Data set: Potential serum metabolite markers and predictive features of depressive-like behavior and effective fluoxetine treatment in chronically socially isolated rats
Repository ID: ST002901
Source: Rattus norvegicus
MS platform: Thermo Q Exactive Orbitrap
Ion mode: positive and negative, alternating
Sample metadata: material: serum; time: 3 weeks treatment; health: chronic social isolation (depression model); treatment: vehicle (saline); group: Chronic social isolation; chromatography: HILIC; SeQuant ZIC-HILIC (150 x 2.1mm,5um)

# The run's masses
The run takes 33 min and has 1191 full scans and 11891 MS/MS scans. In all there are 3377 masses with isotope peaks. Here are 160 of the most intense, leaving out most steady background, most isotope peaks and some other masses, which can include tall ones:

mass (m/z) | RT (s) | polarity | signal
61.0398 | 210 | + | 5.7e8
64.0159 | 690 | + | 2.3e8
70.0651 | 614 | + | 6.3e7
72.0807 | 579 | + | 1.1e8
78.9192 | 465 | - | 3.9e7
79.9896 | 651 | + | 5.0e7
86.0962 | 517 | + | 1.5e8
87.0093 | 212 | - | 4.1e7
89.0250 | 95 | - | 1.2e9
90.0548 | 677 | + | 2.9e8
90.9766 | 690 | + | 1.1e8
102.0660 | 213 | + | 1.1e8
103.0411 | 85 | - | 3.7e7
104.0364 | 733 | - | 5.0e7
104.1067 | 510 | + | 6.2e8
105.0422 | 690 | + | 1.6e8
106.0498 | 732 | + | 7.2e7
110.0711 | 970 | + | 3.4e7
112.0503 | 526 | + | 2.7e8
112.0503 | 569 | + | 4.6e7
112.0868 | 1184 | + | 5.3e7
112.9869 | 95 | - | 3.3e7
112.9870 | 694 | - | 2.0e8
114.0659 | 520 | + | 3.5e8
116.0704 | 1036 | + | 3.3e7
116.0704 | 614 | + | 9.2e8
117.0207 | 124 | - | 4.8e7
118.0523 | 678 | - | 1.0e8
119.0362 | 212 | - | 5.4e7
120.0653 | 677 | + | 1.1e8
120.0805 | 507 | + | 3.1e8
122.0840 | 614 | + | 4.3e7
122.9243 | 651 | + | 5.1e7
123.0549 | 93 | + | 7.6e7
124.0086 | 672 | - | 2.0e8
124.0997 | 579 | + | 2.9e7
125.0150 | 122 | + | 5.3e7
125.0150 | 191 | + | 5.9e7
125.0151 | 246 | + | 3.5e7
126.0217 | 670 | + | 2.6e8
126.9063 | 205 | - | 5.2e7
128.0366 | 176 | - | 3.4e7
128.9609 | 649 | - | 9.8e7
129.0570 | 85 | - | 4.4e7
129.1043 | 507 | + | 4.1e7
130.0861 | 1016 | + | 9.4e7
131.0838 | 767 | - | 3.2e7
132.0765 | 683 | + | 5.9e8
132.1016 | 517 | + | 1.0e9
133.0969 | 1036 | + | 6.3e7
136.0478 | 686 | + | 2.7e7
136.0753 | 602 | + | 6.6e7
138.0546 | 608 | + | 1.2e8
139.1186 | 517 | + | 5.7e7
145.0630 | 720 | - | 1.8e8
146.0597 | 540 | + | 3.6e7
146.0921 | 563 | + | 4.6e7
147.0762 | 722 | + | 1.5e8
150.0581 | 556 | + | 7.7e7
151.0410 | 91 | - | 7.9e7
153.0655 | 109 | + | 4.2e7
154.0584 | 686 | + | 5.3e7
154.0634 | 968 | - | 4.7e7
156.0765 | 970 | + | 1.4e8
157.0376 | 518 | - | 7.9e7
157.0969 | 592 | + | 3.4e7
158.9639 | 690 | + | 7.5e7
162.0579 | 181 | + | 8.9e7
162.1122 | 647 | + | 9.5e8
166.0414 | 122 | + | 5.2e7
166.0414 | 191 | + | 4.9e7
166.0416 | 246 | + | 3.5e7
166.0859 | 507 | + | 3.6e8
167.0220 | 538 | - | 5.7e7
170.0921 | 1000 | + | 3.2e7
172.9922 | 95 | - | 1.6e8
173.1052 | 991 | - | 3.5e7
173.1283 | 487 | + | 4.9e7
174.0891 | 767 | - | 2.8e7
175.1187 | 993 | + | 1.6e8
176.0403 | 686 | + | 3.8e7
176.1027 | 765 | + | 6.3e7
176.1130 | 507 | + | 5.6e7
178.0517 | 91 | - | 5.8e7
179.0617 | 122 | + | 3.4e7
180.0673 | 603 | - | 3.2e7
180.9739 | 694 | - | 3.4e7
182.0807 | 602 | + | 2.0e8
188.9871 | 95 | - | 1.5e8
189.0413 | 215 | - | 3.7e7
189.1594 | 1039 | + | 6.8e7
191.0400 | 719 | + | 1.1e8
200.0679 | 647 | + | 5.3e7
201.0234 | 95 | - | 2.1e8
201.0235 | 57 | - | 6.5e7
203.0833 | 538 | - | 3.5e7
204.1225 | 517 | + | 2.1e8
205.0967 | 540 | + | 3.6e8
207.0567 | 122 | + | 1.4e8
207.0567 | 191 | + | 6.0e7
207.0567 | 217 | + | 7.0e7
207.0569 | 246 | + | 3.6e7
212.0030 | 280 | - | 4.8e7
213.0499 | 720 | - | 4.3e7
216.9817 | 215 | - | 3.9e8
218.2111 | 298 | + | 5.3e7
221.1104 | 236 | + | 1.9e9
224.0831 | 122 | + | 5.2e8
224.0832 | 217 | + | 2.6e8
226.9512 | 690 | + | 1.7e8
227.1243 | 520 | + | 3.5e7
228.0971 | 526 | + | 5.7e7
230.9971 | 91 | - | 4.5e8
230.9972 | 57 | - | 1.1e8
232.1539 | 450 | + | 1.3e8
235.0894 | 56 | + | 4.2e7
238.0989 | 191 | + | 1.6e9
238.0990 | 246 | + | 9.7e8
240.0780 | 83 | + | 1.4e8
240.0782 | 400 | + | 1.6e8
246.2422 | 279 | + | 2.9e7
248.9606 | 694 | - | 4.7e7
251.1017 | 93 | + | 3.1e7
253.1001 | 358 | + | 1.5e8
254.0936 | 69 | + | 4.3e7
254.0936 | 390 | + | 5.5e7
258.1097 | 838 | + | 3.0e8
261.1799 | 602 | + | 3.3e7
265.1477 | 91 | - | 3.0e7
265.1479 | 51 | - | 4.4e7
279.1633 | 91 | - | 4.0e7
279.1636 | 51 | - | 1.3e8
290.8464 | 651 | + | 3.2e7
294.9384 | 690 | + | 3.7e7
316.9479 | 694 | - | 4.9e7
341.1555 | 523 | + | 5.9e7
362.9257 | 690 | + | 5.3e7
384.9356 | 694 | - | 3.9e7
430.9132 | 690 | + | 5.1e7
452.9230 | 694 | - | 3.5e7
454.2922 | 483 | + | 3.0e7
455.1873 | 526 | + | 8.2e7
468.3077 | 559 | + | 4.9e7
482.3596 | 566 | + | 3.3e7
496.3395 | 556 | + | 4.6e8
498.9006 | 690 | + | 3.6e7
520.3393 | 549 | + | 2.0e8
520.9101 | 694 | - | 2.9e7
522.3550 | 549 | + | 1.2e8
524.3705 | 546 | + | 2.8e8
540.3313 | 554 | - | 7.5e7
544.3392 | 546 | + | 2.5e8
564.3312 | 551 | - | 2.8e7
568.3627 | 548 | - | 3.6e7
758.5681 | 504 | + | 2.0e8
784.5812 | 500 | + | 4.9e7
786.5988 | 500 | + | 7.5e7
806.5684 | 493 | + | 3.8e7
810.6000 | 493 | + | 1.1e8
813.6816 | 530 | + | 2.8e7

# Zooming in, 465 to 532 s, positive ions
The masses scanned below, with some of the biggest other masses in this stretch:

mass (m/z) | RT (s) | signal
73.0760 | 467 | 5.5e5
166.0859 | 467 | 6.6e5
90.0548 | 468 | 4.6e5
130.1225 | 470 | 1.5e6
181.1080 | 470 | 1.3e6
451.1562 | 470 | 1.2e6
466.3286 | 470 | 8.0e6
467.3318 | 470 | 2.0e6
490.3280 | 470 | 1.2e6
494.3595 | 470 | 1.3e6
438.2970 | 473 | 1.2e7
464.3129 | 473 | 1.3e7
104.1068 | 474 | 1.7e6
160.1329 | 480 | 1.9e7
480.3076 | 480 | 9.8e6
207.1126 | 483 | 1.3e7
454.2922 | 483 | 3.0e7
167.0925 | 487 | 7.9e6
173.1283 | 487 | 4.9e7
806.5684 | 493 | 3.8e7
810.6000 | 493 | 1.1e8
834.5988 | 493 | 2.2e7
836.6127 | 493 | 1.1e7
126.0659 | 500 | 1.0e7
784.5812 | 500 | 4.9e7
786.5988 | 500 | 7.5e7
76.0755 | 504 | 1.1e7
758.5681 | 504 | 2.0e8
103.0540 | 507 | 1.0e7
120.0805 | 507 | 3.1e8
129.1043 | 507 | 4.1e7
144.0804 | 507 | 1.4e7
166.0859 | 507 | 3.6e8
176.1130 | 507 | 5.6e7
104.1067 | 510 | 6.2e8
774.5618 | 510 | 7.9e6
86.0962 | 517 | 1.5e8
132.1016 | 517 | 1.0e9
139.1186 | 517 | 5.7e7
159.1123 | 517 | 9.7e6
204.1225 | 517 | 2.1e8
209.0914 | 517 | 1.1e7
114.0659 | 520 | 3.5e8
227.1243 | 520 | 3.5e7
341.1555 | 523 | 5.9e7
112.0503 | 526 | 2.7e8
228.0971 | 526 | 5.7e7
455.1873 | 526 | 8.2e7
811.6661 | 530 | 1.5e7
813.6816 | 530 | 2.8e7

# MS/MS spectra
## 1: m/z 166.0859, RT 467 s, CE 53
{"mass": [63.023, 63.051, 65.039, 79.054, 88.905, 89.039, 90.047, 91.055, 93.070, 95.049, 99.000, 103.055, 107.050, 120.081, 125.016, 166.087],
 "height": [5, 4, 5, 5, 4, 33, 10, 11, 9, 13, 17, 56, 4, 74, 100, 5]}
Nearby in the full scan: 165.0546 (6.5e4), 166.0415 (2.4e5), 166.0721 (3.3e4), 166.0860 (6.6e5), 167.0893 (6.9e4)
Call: The ion is C9H12NO2+. Estimated probability 1.00.
Peak formulas, by exact mass: 63.023 = C5H3+ (loss of C4H9NO2); 65.039 = C5H5+ (loss of C4H7NO2); 79.054 = C6H7+ (loss of C3H5NO2); 89.039 = C7H5+ (loss of C2H7NO2); 91.055 = C7H7+ (loss of C2H5NO2); 93.070 = C7H9+ (loss of C2H3NO2); 95.049 = C6H7O+ (loss of C3H5NO); 103.055 = C8H7+ (loss of CH5NO2); 120.081 = C8H10N+ (loss of CH2O2); 166.087 = C9H12NO2+ (precursor)

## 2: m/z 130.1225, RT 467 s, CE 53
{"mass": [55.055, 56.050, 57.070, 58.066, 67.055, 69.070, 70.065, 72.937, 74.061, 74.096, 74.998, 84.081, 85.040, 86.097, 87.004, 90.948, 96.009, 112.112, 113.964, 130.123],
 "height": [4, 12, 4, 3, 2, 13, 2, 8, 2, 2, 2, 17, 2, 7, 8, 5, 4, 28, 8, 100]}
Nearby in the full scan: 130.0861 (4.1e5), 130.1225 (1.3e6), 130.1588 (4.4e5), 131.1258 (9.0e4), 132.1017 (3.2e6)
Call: [M+H]+ of C7H15NO, probably OCCN1CCCCC1. Estimated probability 0.75. Likely class: Piperidines.
Ranked candidates for C7H15NO [M+H]+: OCCN1CCCCC1, p=0.75; other, p=0.25
Peak formulas, by exact mass: 55.055 = C4H7+ (loss of C3H9NO); 56.050 = C3H6N+ (loss of C4H10O); 57.070 = C4H9+ (loss of C3H7NO); 58.066 = C3H8N+ (loss of C4H8O); 67.055 = C5H7+; 69.070 = C5H9+ (loss of C2H7NO); 70.065 = C4H8N+ (loss of C3H8O); 74.061 = C3H8NO+ (loss of C4H8); 74.096 = C4H12N+ (loss of C3H4O); 84.081 = C5H10N+ tetrahydropyridinium (piperidine type); 86.097 = C5H12N+ (loss of C2H4O); 112.112 = C7H14N+ (loss of H2O); 130.123 = C7H16NO+ (precursor)

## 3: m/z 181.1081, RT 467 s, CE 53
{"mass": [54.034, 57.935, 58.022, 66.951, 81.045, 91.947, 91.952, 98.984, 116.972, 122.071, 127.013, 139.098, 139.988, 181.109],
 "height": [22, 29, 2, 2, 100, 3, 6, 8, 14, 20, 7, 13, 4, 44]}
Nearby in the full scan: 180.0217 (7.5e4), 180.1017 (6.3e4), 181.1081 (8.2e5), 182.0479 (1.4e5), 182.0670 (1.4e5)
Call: [M+H]+ of C8H12N4O; best candidate, uncertain: N-[(4-amino-2-methylpyrimidin-5-yl)methyl]acetamide, CC(=O)NCc1cnc(C)nc1N. Estimated probability 0.68. Likely class: Diazines.
Ranked candidates for C8H12N4O [M+H]+: N-[(4-amino-2-methylpyrimidin-5-yl)methyl]acetamide, CC(=O)NCc1cnc(C)nc1N, p=0.68; other, p=0.32
Peak formulas, by exact mass: 54.034 = C3H4N+ (loss of C5H9N3O); 81.045 = C4H5N2+ (loss of C4H8N2O); 122.071 = C6H8N3+ (loss of C2H5NO); 139.098 = C6H11N4+ (loss of C2H2O); 181.109 = C8H13N4O+ (precursor)

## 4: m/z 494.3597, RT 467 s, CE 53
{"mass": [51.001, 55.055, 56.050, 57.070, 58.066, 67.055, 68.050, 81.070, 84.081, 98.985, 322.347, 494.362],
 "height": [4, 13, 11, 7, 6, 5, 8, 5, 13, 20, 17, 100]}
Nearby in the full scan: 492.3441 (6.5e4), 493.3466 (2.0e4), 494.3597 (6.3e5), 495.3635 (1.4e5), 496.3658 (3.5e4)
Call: Ranked ion formulas (unconfirmed): C25H53NO6P+ 0.87; C30H49NNaO3+ 0.10. Top candidate: [M+H]+ of C25H52NO6P. Under C25H53NO6P+: assigned ions: 322.347 C22H44N+, 98.985 H4O4P+, 84.081 C5H10N+, 81.070 C6H9+, 68.050 C4H6N+, 67.055 C5H7+, 58.066 C3H8N+, 57.070 C4H9+, 56.050 C3H6N+, 55.055 C4H7+.

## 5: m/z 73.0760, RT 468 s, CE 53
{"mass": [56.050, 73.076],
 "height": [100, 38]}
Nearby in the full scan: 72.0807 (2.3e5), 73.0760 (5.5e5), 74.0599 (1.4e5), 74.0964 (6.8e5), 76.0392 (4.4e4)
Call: The ion is C3H9N2+. A better scan would help confirm this. Estimated probability 0.97.
Ranked candidates for C3H8N2 [M+H]+: 1-methylaziridin-2-amine, CN1CC1N, p=0.11; Pyrazolidine, C1CNNC1, p=0.07; imidazolidine, C1CNCN1, p=0.05; other, p=0.77
Peak formulas, by exact mass: 56.050 = C3H6N+ (loss of NH3); 73.076 = C3H9N2+ (precursor)

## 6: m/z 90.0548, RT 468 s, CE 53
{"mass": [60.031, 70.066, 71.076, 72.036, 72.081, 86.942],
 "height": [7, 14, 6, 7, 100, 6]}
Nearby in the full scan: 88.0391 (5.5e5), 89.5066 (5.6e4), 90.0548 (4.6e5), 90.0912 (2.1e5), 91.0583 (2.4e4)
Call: The ion is C3H8NO2+. Some main peaks are unassigned, so the spectrum may be mixed.

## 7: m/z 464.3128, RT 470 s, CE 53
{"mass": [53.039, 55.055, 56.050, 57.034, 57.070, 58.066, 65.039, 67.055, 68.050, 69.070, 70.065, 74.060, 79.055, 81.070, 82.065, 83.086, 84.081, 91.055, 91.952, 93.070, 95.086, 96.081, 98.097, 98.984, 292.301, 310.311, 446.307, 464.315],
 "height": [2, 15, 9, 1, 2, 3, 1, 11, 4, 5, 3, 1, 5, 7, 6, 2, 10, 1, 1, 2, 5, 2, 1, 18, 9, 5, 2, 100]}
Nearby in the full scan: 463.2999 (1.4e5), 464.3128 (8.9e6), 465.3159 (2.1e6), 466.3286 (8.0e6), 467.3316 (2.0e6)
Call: Tentatively the lipid LPE O-18:2 (C23H46NO6P, [M+H]+). Estimated probability 0.67.
Peak formulas, by exact mass: 53.039 = C4H5+; 55.055 = C4H7+; 56.050 = C3H6N+; 57.034 = C3H5O+; 57.070 = C4H9+; 58.066 = C3H8N+; 65.039 = C5H5+; 67.055 = C5H7+; 68.050 = C4H6N+; 69.070 = C5H9+; 70.065 = C4H8N+; 74.060 = C3H8NO+; 79.055 = C6H7+; 81.070 = C6H9+; 82.065 = C5H8N+; 83.086 = C6H11+; 84.081 = C5H10N+; 91.055 = C7H7+; 93.070 = C7H9+; 95.086 = C7H11+; 96.081 = C6H10N+; 98.097 = C6H12N+; 98.984 = H4O4P+; 292.301 = C20H38N+ (loss of C3H9O6P); 310.311 = C20H40NO+ (loss of C3H7O5P); 464.315 = C23H47NO6P+ (precursor)

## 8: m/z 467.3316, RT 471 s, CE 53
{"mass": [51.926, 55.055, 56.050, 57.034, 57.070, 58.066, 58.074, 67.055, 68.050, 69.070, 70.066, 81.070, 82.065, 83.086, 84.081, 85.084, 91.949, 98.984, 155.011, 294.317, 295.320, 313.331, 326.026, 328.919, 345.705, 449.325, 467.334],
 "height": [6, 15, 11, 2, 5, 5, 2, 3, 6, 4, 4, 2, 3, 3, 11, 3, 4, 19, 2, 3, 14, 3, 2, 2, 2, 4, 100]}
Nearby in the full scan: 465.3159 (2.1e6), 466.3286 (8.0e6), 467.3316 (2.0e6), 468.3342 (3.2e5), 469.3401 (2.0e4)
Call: Probably LPE O-18:1, C23H48NO6P, as [M+H]+. What was isolated is the M+1 isotope of that ion. Estimated probability 0.74.

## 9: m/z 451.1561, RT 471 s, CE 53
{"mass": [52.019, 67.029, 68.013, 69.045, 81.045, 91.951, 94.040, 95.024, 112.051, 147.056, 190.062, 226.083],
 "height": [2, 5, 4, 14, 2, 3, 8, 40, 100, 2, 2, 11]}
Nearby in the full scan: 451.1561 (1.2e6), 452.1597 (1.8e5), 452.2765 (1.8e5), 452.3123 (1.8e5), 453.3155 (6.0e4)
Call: Best ion formula, uncertain: C18H23N6O8+. Estimated probability 0.84.
Peak formulas, by exact mass: 67.029 = C3H3N2+; 68.013 = C3H2NO+; 69.045 = C3H5N2+; 94.040 = C4H4N3+; 95.024 = C4H3N2O+; 112.051 = C4H6N3O+; 226.083 = C9H12N3O4+

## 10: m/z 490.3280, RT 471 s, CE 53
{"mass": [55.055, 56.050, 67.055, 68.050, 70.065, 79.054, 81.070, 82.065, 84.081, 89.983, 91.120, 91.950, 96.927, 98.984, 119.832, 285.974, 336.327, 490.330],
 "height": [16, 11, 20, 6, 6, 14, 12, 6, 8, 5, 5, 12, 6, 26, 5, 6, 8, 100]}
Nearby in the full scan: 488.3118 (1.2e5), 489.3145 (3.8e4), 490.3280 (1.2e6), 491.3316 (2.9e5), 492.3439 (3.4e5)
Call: Ranked ion formulas (unconfirmed): C25H49NO6P+ 0.87. Top candidate: [M+H]+ of C25H48NO6P. Under C25H49NO6P+: assigned ions: 336.327 C22H42NO+, 98.984 H4O4P+, 84.081 C5H10N+, 82.065 C5H8N+, 81.070 C6H9+, 79.054 C6H7+, 70.065 C4H8N+, 68.050 C4H6N+, 67.055 C5H7+, 56.050 C3H6N+, 55.055 C4H7+.

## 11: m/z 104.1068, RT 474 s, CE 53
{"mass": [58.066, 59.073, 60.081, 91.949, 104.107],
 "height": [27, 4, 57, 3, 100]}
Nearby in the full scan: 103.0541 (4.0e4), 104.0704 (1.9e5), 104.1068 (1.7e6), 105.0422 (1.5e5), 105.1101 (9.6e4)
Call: [M]+ of C5H14NO; a weak lead is Choline, C[N+](C)(C)CCO or something close to it. Estimated probability 0.62. Likely class: Organonitrogen compounds.
Ranked candidates for C5H14NO [M]+: Choline, C[N+](C)(C)CCO, p=0.47; other, p=0.53
Peak formulas, by exact mass: 58.066 = C3H8N+ (loss of C2H6O); 60.081 = C3H10N+ (loss of C2H4O); 104.107 = C5H14NO+ (precursor)

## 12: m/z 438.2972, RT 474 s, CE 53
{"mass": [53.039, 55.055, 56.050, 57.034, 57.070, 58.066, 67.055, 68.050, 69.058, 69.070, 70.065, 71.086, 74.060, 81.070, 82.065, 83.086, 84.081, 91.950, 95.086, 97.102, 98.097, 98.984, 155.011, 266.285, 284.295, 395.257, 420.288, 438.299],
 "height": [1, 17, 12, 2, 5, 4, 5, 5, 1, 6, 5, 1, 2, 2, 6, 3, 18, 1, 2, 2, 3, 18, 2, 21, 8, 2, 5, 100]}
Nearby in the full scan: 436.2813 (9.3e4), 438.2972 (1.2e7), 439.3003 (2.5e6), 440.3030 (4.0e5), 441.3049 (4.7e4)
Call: Tentatively the lipid LPE O-16:1 (C21H44NO6P, [M+H]+). Estimated probability 0.80.
Peak formulas, by exact mass: 53.039 = C4H5+; 55.055 = C4H7+; 56.050 = C3H6N+; 57.034 = C3H5O+; 57.070 = C4H9+; 58.066 = C3H8N+; 67.055 = C5H7+; 68.050 = C4H6N+; 69.070 = C5H9+; 70.065 = C4H8N+; 71.086 = C5H11+; 74.060 = C3H8NO+; 81.070 = C6H9+; 82.065 = C5H8N+; 83.086 = C6H11+; 84.081 = C5H10N+; 95.086 = C7H11+; 97.102 = C7H13+; 98.097 = C6H12N+; 98.984 = H4O4P+; 155.011 = C3H8O5P+; 266.285 = C18H36N+ (loss of C3H9O6P); 284.295 = C18H38NO+ (loss of C3H7O5P); 395.257 = C19H40O6P+ (loss of C2H5N); 420.288 = C21H43NO5P+ (loss of H2O); 438.299 = C21H45NO6P+ (precursor)

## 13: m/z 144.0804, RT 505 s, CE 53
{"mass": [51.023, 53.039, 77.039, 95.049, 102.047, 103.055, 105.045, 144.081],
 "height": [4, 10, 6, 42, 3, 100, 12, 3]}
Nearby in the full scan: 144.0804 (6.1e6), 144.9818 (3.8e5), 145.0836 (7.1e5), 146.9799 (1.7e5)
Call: The ion is C10H10N+. Estimated probability 1.00.
Peak formulas, by exact mass: 51.023 = C4H3+ (loss of C6H7N); 53.039 = C4H5+ (loss of C6H5N); 77.039 = C6H5+ (loss of C4H5N); 103.055 = C8H7+ (loss of C2H3N); 144.081 = C10H10N+ (precursor)

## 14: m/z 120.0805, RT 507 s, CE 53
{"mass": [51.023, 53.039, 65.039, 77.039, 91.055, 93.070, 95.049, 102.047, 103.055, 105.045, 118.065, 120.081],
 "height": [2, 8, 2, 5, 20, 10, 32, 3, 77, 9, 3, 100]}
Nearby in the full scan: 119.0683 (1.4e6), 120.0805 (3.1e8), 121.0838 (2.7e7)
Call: The ion is C8H10N+. May be an in-source fragment. Estimated probability 1.00.
Peak formulas, by exact mass: 53.039 = C4H5+ (loss of C4H5N); 77.039 = C6H5+ (loss of C2H5N); 91.055 = C7H7+ (loss of CH3N); 93.070 = C7H9+ (loss of HCN); 103.055 = C8H7+ (loss of NH3); 120.081 = C8H10N+ (precursor)

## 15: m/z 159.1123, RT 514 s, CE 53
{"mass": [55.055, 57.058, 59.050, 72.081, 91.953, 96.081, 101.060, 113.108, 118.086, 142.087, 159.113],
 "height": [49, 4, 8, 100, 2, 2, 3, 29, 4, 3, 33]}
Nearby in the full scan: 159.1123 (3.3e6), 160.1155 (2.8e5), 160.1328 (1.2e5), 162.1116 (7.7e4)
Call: C7H15N2O2+; most likely C7H14N2O2 as [M+H]+. No structure assigned. Estimated probability 0.99. Likely class: Carboxylic acids and derivatives.
Ranked candidates for C7H14N2O2 [M+H]+: C=C(N)NC(C(=O)O)C(C)C (in silico), p=0.22; other, p=0.78
Peak formulas, by exact mass: 55.055 = C4H7+ (loss of C3H8N2O2); 59.050 = C3H7O+ (loss of C4H8N2O); 72.081 = C4H10N+ (loss of C3H5NO2); 113.108 = C6H13N2+ (loss of CH2O2); 118.086 = C5H12NO2+ (loss of C2H3N); 159.113 = C7H15N2O2+ (precursor)

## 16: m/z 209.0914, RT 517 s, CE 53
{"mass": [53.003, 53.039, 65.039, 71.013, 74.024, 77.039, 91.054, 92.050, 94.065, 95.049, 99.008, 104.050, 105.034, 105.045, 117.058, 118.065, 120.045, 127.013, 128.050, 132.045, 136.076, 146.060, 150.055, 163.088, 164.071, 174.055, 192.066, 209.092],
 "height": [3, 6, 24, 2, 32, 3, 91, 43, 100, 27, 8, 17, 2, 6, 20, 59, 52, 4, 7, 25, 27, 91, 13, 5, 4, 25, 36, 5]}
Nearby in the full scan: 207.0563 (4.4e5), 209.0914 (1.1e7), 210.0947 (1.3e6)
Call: Kynurenine, C10H12N2O3, [M+H]+, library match (level 2). SMILES Nc1ccccc1C(=O)CC(N)C(=O)O. Belongs to Organooxygen compounds.
Peak formulas, by exact mass: 53.003 = C3HO+ (loss of C7H12N2O2); 65.039 = C5H5+ (loss of C5H8N2O3); 71.013 = C3H3O2+ (loss of C7H10N2O); 74.024 = C2H4NO2+ (loss of C8H9NO); 77.039 = C6H5+ phenyl; 91.054 = C7H7+ (loss of C3H6N2O3); 92.050 = C6H6N+ (*c1ccccc1N); 94.065 = C6H8N+ (*c1ccccc1N); 95.049 = C6H7O+ (loss of C4H6N2O2); 99.008 = C4H3O3+ (loss of C6H10N2); 104.050 = C7H6N+ (loss of C3H7NO3); 105.034 = C7H5O+ benzoyl; 105.045 = C6H5N2+ (loss of C4H8O3); 117.058 = C8H7N+•; 118.065 = C8H8N+ (loss of C2H5NO3); 120.045 = C7H6NO+ (*C(=O)c1ccccc1N); 128.050 = C9H6N+; 132.045 = C8H6NO+ (loss of C2H7NO2); 136.076 = C8H10NO+ (*CC(=O)c1ccccc1N); 146.060 = C9H8NO+ (loss of CH5NO2); 150.055 = C8H8NO2+ (loss of C2H5NO); 163.088 = C9H11N2O+ (loss of CH2O2); 164.071 = C9H10NO2+ (loss of CH3NO); 174.055 = C10H8NO2+ (loss of H2O + NH3); 192.066 = C10H10NO3+ (loss of NH3); 209.092 = C10H13N2O3+ (precursor)

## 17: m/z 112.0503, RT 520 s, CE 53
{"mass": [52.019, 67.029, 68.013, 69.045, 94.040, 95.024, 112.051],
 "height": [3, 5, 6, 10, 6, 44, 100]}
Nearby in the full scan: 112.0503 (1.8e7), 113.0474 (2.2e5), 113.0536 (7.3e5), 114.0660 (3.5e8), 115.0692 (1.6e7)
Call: [M+H]+, C4H5N3O, O=c1nccc(N)[nH]1, Cytosine [level 2]. Compound class: Organoheterocyclic compounds > Diazines.
Peak formulas, by exact mass: 52.019 = C3H2N+ (loss of CH4N2O); 67.029 = C3H3N2+ (loss of CH3NO); 68.013 = C3H2NO+ (loss of CH4N2); 69.045 = C3H5N2+ (loss of HNCO); 94.040 = C4H4N3+ (loss of H2O); 95.024 = C4H3N2O+ (loss of NH3); 112.051 = C4H6N3O+ (precursor)

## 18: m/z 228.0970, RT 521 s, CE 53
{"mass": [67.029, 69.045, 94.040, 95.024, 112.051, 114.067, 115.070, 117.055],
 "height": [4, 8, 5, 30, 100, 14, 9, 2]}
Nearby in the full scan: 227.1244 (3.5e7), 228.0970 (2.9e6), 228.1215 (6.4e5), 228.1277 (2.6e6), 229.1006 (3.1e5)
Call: Deoxycytidine, C9H13N3O4, [M+H]+, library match (level 2). SMILES N=c1ccn(C2CC(O)C(CO)O2)c(O)n1. Compound class: Pyrimidine nucleosides.
Peak formulas, by exact mass: 67.029 = C3H3N2+ (loss of C6H11NO4); 69.045 = C3H5N2+ (loss of C6H9NO4); 94.040 = C4H4N3+ (loss of C5H10O4); 95.024 = C4H3N2O+ (loss of C5H11NO3); 112.051 = C4H6N3O+ (*n1ccc(=N)nc1O)

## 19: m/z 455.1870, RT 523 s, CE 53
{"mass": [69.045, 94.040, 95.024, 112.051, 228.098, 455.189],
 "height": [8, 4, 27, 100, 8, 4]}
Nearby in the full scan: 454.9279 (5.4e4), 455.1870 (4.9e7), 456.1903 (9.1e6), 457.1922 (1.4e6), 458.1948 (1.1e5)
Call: Elutes with scan 18, and the two masses fit one molecule, C9H13N3O4, as [M+H]+ there and [2M+H]+ here. So this ion is probably C18H27N6O8+.
Peak formulas, by exact mass: 69.045 = C3H5N2+; 94.040 = C4H4N3+; 95.024 = C4H3N2O+; 112.051 = C4H6N3O+; 228.098 = C9H14N3O4+; 455.189 = C18H27N6O8+ (precursor)

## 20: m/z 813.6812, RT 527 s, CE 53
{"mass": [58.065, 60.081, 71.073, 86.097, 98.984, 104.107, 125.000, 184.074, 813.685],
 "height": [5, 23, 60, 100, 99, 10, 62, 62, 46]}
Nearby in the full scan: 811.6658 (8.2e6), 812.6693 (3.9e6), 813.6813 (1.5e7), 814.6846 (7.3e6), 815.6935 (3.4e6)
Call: Fragments are those of a sphingomyelin. Mass fits SM 42:2;O2, C47H93N2O6P, as [M+H]+.
Peak formulas, by exact mass: 58.065 = C3H8N+; 60.081 = C3H10N+; 86.097 = C5H12N+; 98.984 = H4O4P+; 104.107 = C5H14NO+; 125.000 = C2H6O4P+; 184.074 = C5H15NO4P+; 813.685 = C47H94N2O6P+ (precursor)

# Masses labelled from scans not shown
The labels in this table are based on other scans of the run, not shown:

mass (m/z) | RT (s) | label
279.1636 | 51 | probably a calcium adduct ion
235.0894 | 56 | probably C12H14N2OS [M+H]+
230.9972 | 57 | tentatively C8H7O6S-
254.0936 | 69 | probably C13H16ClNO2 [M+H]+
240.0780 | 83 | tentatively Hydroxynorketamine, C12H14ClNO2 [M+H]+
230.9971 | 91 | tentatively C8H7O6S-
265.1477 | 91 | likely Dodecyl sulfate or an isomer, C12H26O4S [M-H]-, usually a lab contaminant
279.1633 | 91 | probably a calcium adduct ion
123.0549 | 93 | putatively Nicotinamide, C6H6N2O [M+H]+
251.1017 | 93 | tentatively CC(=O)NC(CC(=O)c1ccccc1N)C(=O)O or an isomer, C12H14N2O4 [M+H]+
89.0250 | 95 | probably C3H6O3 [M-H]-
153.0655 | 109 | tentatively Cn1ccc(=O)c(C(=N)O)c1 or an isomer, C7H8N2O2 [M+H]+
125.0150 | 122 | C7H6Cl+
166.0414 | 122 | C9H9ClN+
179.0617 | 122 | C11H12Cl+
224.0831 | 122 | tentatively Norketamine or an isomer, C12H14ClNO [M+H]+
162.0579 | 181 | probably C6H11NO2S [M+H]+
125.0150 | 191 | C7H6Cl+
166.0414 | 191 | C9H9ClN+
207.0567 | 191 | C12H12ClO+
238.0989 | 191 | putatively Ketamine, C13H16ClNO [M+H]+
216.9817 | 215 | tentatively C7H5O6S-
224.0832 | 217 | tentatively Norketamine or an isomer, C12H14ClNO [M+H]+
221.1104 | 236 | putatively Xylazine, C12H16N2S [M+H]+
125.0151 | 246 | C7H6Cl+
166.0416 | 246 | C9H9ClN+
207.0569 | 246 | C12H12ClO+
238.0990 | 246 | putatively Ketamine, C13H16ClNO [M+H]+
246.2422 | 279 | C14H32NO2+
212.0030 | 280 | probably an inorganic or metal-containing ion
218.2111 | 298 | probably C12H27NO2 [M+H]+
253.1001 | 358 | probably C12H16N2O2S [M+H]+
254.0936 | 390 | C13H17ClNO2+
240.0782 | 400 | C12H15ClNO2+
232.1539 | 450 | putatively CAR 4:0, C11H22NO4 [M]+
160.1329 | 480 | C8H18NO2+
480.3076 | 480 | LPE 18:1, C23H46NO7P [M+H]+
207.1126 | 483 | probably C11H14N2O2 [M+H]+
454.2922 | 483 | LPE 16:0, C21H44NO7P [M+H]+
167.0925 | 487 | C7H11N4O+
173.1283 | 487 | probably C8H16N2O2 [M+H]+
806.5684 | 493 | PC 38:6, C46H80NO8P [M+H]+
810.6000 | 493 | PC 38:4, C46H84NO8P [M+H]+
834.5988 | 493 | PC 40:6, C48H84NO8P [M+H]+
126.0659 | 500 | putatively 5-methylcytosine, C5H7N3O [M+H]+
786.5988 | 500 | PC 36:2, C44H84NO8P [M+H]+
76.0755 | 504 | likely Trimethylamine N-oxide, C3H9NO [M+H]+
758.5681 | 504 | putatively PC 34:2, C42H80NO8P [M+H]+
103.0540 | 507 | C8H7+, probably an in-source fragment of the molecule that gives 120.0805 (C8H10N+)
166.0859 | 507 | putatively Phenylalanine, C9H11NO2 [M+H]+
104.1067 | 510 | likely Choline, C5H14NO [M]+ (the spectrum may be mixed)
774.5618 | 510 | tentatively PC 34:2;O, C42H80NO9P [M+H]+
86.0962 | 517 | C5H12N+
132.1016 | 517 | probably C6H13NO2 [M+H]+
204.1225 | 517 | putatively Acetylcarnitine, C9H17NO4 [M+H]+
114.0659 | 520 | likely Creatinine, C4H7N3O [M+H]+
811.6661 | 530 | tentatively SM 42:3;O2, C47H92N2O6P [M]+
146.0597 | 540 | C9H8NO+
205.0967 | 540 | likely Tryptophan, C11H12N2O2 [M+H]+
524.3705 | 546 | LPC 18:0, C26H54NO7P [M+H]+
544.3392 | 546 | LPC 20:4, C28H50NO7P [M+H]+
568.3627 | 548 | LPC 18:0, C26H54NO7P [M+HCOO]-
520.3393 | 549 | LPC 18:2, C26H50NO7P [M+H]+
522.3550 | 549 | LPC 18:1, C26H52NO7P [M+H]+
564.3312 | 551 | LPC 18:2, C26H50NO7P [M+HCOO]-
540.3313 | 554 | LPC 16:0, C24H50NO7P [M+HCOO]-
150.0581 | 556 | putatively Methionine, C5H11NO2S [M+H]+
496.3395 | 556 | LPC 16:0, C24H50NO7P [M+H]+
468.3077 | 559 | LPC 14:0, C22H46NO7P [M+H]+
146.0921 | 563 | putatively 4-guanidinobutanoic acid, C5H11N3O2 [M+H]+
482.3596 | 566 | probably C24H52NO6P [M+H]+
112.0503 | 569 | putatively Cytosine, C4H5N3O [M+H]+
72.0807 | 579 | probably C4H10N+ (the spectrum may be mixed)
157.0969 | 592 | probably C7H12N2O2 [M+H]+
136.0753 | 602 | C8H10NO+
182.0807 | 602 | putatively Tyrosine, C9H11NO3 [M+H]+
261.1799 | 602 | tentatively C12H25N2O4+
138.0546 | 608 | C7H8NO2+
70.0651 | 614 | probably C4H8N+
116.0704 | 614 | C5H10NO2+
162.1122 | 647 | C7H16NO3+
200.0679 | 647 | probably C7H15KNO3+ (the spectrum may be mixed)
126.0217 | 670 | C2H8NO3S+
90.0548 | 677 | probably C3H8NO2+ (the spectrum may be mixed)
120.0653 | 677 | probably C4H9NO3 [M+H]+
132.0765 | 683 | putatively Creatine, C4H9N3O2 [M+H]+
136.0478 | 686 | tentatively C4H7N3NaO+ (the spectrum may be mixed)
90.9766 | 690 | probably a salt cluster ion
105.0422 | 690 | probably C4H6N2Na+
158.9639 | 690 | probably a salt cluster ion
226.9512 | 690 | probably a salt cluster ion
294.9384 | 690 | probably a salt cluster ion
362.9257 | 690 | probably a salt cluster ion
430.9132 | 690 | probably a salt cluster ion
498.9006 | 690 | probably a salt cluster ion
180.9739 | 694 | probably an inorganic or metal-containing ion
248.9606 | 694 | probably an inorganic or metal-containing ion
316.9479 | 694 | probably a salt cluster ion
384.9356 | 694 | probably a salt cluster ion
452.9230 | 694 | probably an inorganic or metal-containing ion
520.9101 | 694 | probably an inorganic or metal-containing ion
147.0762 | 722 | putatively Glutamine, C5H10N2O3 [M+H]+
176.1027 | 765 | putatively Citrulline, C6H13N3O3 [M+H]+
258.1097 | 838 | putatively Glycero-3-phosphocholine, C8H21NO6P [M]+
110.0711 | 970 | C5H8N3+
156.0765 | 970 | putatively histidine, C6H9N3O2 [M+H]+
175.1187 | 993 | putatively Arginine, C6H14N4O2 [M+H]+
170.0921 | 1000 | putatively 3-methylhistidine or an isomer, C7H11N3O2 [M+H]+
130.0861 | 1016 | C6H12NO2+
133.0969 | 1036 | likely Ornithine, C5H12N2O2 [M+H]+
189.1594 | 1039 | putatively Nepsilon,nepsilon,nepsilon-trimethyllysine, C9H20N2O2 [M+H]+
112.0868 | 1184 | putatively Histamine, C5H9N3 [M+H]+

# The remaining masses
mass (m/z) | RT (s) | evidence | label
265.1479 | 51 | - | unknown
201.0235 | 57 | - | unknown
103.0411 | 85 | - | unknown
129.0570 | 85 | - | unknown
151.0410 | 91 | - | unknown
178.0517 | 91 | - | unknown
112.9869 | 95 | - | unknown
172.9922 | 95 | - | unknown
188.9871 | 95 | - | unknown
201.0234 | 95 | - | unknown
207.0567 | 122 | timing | probably [M+H-NH3]+ of the molecule that gives 224.0831 (tentatively Norketamine or an isomer)
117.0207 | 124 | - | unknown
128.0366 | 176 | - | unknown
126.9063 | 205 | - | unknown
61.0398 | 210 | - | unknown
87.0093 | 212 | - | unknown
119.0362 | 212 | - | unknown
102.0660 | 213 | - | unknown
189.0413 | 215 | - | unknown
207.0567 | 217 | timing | probably [M+H-NH3]+ of the molecule that gives 224.0832 (tentatively Norketamine or an isomer)
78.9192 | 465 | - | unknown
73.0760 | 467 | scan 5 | probably C3H9N2+
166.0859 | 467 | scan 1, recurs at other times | C9H12NO2+ (perhaps background, or a peak's tail)
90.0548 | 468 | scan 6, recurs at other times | probably C3H8NO2+ (the spectrum may be mixed) (perhaps background, or a peak's tail)
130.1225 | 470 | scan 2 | likely OCCN1CCCCC1, C7H15NO [M+H]+, usually a lab contaminant
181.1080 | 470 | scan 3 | tentatively N-[(4-amino-2-methylpyrimidin-5-yl)methyl]acetamide, C8H12N4O [M+H]+
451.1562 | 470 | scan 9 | tentatively C18H23N6O8+
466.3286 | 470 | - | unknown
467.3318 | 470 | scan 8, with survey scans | probably an isotope peak of 466.3286
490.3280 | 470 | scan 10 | unknown
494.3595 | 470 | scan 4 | unknown
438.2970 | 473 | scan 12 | tentatively LPE O-16:1, C21H44NO6P [M+H]+
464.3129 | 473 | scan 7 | tentatively LPE O-18:2, C23H46NO6P [M+H]+
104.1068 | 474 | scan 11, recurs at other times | tentatively Choline or an isomer, C5H14NO [M]+ (perhaps background, or a peak's tail)
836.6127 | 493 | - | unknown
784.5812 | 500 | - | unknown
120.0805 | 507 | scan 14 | C8H10N+
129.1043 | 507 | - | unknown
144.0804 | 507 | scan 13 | C10H10N+
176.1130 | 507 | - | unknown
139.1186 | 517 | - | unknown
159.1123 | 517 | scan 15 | probably C7H14N2O2 [M+H]+
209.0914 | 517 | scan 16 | putatively Kynurenine, C10H12N2O3 [M+H]+
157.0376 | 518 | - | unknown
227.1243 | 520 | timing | probably [2M+H]+ of the molecule that gives 114.0659 (likely Creatinine)
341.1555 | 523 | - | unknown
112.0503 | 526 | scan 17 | putatively Cytosine, C4H5N3O [M+H]+
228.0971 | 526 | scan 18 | putatively Deoxycytidine, C9H13N3O4 [M+H]+
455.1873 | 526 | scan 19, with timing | probably [2M+H]+ of the molecule that gives 228.0971 (putatively Deoxycytidine)
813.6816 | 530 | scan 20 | SM 42:2;O2, C47H93N2O6P [M+H]+
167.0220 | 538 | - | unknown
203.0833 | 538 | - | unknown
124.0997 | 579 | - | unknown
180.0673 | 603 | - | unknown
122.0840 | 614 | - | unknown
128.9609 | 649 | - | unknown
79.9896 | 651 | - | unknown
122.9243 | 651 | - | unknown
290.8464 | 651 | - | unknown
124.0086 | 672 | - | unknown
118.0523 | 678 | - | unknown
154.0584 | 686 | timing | probably [M+Na]+ of the molecule that gives 132.0765 (putatively Creatine)
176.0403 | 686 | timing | probably [M+2Na-H]+ of the molecule that gives 132.0765 (putatively Creatine)
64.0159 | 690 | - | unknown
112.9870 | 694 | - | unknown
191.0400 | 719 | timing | probably [M+2Na-H]+ of the molecule that gives 147.0762 (putatively Glutamine)
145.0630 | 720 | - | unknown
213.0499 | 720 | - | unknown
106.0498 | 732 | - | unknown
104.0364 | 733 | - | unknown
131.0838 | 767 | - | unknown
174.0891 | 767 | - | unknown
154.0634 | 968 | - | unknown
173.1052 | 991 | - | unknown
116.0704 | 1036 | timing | probably [M+H-NH3]+ of the molecule that gives 133.0969 (likely Ornithine)

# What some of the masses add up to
- At 122 s, 2 masses probably come from one molecule, tentatively Norketamine or an isomer (C12H14ClNO): 224.0831 [M+H]+ and 207.0567 [M+H-NH3]+.
- At 217 s, 2 masses probably come from one molecule, tentatively Norketamine or an isomer (C12H14ClNO): 224.0832 [M+H]+ and 207.0567 [M+H-NH3]+.
- At 520 s, 2 masses probably come from one molecule, likely Creatinine (C4H7N3O): 114.0659 [M+H]+ and 227.1243 [2M+H]+.
- At 526 s, 2 masses probably come from one molecule, putatively Deoxycytidine (C9H13N3O4): 228.0971 [M+H]+ and 455.1873 [2M+H]+.
- At 683 s, 3 masses probably come from one molecule, putatively Creatine (C4H9N3O2): 132.0765 [M+H]+, 154.0584 [M+Na]+ and 176.0403 [M+2Na-H]+.
- At 722 s, 2 masses probably come from one molecule, putatively Glutamine (C5H10N2O3): 147.0762 [M+H]+ and 191.0400 [M+2Na-H]+.
- At 1036 s, 2 masses probably come from one molecule, likely Ornithine (C5H12N2O2): 133.0969 [M+H]+ and 116.0704 [M+H-NH3]+.